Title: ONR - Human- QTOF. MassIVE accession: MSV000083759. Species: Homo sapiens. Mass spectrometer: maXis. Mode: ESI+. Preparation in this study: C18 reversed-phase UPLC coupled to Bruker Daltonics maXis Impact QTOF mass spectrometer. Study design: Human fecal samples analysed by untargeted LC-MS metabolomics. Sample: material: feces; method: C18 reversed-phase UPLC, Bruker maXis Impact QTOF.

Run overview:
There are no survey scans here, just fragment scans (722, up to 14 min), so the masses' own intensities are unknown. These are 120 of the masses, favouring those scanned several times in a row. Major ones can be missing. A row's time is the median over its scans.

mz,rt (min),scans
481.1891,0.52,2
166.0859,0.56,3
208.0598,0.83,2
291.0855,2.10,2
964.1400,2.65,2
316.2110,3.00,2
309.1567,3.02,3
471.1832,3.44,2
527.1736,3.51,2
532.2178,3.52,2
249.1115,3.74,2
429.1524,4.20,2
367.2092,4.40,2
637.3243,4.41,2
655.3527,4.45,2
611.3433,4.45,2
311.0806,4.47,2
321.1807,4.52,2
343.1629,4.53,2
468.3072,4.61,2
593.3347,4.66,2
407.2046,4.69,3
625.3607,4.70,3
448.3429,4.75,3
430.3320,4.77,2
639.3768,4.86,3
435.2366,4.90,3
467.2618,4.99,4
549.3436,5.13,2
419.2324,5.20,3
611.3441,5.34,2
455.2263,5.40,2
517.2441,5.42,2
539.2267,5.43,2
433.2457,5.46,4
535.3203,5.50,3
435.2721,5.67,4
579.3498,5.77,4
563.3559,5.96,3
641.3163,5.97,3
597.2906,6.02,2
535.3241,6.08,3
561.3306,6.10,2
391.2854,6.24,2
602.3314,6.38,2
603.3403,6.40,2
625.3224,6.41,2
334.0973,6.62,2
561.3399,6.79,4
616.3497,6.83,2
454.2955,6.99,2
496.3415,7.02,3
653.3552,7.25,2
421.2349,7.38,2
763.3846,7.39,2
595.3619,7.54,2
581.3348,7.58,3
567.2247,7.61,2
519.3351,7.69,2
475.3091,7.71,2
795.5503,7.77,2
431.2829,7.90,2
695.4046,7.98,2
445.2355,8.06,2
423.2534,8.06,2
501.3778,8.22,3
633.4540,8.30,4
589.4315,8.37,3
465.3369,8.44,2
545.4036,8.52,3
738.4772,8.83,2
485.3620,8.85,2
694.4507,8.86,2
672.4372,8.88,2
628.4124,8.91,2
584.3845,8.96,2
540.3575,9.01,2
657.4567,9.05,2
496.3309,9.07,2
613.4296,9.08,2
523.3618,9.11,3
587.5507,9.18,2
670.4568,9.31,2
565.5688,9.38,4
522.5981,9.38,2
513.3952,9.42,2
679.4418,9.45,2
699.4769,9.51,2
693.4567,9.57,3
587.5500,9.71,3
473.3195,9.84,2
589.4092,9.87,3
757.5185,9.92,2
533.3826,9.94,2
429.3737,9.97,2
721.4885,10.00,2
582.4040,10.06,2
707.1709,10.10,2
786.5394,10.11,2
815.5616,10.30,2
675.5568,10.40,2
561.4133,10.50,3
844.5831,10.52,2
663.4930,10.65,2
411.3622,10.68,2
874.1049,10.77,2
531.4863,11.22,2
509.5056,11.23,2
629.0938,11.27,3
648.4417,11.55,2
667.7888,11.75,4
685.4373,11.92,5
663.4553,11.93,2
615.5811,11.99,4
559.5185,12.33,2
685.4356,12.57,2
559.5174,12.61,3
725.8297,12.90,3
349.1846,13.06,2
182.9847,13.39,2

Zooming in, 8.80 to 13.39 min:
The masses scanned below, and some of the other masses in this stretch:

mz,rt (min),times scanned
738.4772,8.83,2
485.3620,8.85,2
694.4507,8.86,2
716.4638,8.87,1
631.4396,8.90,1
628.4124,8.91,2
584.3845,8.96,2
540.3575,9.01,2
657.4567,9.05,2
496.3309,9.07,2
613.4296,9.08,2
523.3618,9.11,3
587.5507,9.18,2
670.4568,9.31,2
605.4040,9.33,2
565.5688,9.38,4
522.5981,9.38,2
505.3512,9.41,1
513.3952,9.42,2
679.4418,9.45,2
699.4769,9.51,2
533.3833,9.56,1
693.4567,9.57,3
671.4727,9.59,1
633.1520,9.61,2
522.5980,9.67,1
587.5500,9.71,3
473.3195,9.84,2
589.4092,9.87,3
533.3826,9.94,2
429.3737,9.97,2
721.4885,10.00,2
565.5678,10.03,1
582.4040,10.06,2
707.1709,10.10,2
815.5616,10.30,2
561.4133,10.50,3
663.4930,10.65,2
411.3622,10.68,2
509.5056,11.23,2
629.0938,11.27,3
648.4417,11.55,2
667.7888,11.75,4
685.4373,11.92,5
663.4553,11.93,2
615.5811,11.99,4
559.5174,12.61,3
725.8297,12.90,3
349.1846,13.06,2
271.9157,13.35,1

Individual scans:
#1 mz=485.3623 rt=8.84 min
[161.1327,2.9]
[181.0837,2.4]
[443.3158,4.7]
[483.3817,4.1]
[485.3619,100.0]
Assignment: C29H50NaO4+; most likely C29H50O4 as [M+Na]+. No structure assigned. (p = 0.84). Class: Prenol lipids. This ion alone may not settle the call.
Assigned peaks: 485.3619 precursor; 443.3158 C26H44NaO4+ (loss of C3H6); 181.0837 C8H14NaO3+; 161.1327 C12H17+

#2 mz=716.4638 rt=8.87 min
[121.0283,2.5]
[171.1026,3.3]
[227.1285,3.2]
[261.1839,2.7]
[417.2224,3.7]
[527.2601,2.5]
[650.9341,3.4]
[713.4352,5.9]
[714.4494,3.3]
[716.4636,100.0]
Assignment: Tentative composition C34H70NO12S+. A better scan would help confirm this. (p = 0.79).
Assigned peaks: 716.4636 precursor; 261.1839 C17H25O2+; 227.1285 C12H19O4+; 171.1026 C9H15O3+; 121.0283 C7H5O2+

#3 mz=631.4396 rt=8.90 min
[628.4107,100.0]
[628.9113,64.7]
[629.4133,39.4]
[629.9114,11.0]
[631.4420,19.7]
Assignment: Tentative composition C32H64NaO10+.

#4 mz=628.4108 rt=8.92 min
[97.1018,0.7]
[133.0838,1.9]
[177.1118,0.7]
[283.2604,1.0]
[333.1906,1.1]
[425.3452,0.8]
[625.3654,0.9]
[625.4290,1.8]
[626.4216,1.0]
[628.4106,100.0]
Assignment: Tentative composition C30H62NO10S+. A better scan would help confirm this.

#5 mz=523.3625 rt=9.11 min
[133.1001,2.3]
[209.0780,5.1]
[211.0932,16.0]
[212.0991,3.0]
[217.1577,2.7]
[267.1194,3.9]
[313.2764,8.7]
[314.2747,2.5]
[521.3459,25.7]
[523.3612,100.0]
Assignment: Ion formula C28H52NaO7+; adduct and structure open. (p = 1.00). Class: Glycerolipids.
Assigned peaks: 523.3612 precursor; 313.2764 C19H37O3+; 211.0932 C9H16NaO4+; 209.0780 C9H14NaO4+

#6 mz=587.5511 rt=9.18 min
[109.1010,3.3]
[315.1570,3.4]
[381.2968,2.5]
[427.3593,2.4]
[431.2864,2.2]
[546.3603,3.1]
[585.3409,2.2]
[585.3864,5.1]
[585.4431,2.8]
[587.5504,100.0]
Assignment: Ion formula C36H72N2NaO2+; adduct and structure open. This ion alone may not settle the call.

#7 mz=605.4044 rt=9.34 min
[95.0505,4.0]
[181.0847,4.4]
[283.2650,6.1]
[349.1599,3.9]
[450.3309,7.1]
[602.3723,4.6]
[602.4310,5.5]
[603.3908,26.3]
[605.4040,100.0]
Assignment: Tentative composition C40H54NaO3+. This ion alone may not settle the call.

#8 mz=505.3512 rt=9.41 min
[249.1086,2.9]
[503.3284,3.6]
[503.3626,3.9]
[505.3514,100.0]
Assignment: Tentative composition C30H49O6+. A better scan would help confirm this.

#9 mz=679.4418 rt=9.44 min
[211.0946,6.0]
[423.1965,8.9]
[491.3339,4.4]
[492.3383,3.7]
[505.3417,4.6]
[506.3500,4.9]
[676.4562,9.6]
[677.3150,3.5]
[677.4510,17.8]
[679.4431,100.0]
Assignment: Tentative composition C36H64NaO10+. A better scan would help confirm this. (p = 0.70).
Assigned peaks: 679.4431 precursor; 505.3417 C26H49O9+ (loss of C10H15NaO); 423.1965 C20H32NaO8+

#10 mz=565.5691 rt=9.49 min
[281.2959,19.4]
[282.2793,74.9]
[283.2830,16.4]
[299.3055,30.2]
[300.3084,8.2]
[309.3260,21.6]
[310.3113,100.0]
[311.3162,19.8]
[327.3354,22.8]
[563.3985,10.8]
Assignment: [M+H]+ of C36H72N2O2; probably N-[2-(hexadecanoylamino)ethyl]octadecanamide, CCCCCCCCCCCCCCCCCC(=O)NCCNC(=O)CCCCCCCCCCCCCCC or a near isomer. (p = 0.72).
Assigned peaks: 327.3354 C20H43N2O+; 310.3113 C20H40NO+; 309.3260 C20H41N2+; 299.3055 C18H39N2O+; 282.2793 C18H36NO+; 281.2959 C18H37N2+

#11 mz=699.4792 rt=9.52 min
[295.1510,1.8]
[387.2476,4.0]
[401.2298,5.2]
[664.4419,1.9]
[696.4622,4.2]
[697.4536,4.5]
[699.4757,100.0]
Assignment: Tentative composition C40H68NaO8+. A better scan would help confirm this. (p = 0.71).
Assigned peaks: 699.4757 precursor; 387.2476 C22H36NaO4+

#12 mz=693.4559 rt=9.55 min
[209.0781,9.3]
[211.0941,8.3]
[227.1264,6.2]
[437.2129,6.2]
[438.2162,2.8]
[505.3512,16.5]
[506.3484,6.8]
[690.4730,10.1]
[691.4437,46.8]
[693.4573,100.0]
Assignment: Ion formula C37H66NaO10+; adduct and structure open.

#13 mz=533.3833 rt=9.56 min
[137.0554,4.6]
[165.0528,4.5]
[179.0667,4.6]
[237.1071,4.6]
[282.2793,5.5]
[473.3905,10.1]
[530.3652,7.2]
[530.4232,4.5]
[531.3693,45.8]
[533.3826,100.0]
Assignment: Tentative composition C30H54NaO6+. A better scan would help confirm this.

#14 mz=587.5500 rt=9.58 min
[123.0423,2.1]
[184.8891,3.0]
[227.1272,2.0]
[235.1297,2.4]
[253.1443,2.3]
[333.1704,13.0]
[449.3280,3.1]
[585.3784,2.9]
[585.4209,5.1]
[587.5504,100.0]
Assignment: Tentative composition C36H72N2NaO2+. This ion alone may not settle the call.

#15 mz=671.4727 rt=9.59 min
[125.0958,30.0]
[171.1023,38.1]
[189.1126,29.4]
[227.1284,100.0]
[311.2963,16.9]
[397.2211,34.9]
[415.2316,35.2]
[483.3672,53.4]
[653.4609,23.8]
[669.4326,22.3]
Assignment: Tentative composition C37H67O10+.
Assigned peaks: 653.4609 C37H65O9+ (loss of H2O); 483.3672 C28H51O6+ (loss of C9H16O4); 415.2316 C21H35O8+; 397.2211 C21H33O7+; 311.2963 C20H39O2+; 227.1284 C12H19O4+; 189.1126 C9H17O4+; 171.1023 C9H15O3+; 125.0958 C8H13O+

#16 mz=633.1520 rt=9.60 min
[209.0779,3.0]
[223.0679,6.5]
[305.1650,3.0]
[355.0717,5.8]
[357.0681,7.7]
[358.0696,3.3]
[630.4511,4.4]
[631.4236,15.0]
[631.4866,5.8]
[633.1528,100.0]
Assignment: Likely siloxane background ion. A better scan would help confirm this. (p = 0.93)

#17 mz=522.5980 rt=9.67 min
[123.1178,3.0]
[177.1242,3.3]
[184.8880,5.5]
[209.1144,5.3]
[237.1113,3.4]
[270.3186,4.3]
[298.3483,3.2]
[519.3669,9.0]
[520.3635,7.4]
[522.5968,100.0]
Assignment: Tentative composition C36H76N+. A better scan would help confirm this.

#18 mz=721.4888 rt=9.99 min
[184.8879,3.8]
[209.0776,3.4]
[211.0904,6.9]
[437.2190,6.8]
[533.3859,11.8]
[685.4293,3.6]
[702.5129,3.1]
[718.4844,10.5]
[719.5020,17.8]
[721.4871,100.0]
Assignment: Tentative composition C39H70NaO10+. A better scan would help confirm this.

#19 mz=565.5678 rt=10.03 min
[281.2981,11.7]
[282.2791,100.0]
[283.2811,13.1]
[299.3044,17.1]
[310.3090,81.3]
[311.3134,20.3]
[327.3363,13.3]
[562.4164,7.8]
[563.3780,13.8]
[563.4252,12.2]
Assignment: [M+H]+ of C36H72N2O2; probably N-[2-(hexadecanoylamino)ethyl]octadecanamide, CCCCCCCCCCCCCCCCCC(=O)NCCNC(=O)CCCCCCCCCCCCCCC or a near isomer. (p = 0.72).
Assigned peaks: 327.3363 C20H43N2O+; 310.3090 C20H40NO+; 299.3044 C18H39N2O+; 282.2791 C18H36NO+; 281.2981 C18H37N2+

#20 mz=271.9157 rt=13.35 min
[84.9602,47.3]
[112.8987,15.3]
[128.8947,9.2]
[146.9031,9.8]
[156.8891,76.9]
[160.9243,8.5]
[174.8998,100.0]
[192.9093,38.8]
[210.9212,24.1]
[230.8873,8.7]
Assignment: Likely inorganic or metal-containing ion. (p = 0.80)

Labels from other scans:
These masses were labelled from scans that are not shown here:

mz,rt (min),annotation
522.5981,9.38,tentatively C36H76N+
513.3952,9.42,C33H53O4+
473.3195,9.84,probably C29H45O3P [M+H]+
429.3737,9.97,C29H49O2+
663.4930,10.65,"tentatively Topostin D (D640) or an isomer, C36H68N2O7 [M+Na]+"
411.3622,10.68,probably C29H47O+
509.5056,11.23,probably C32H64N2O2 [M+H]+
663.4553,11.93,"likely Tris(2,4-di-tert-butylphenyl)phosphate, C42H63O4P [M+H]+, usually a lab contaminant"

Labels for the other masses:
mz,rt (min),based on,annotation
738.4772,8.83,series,"probably a PEG-type polymer or detergent, one of a series with steps of C2H4O"
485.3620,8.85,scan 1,probably C29H50O4 [M+Na]+
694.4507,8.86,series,"probably a PEG-type polymer or detergent, one of a series with steps of C2H4O"
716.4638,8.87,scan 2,"tentatively C34H70NO12S+, in a PEG-type series, so probably a contaminant"
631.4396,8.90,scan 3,tentatively C32H64NaO10+
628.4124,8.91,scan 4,"tentatively C30H62NO10S+, in a PEG-type series, so probably a contaminant"
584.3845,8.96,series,"probably a PEG-type polymer or detergent, one of a series with steps of C2H4O"
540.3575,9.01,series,"probably a PEG-type polymer or detergent, one of a series with steps of C2H4O"
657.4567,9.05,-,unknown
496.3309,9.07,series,"probably a PEG-type polymer or detergent, one of a series with steps of C2H4O"
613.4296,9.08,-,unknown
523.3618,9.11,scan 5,C28H52NaO7+
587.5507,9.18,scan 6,probably C36H72N2NaO2+
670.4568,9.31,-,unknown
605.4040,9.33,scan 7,tentatively C40H54NaO3+
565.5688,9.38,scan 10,"likely N-[2-(hexadecanoylamino)ethyl]octadecanamide or an isomer, C36H72N2O2 [M+H]+, usually a lab contaminant"
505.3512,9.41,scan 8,tentatively C30H49O6+
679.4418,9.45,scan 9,tentatively C36H64NaO10+
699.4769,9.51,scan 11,tentatively C40H68NaO8+
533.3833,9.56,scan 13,tentatively C30H54NaO6+
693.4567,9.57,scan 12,probably C37H66NaO10+
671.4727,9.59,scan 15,tentatively C37H67O10+
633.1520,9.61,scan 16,probably a siloxane background ion
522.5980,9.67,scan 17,tentatively C36H76N+
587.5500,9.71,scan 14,tentatively C36H72N2NaO2+
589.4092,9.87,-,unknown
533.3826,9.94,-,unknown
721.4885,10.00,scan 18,tentatively C39H70NaO10+
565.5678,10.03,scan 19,"likely N-[2-(hexadecanoylamino)ethyl]octadecanamide or an isomer, C36H72N2O2 [M+H]+, usually a lab contaminant"
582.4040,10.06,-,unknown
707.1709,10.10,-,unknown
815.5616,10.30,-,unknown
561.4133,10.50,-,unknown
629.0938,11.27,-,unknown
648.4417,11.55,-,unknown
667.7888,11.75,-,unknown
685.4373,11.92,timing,"probably [M+Na]+ of the molecule that gives 663.4553 (likely Tris(2,4-di-tert-butylphenyl)phosphate), usually a lab contaminant"
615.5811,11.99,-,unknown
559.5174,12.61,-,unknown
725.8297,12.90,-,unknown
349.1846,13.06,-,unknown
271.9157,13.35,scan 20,probably an inorganic or metal-containing ion

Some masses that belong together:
- At 11.93 min, 2 masses probably come from one molecule, likely Tris(2,4-di-tert-butylphenyl)phosphate (C42H63O4P), usually a lab contaminant: 663.4553 [M+H]+ and 685.4373 [M+Na]+.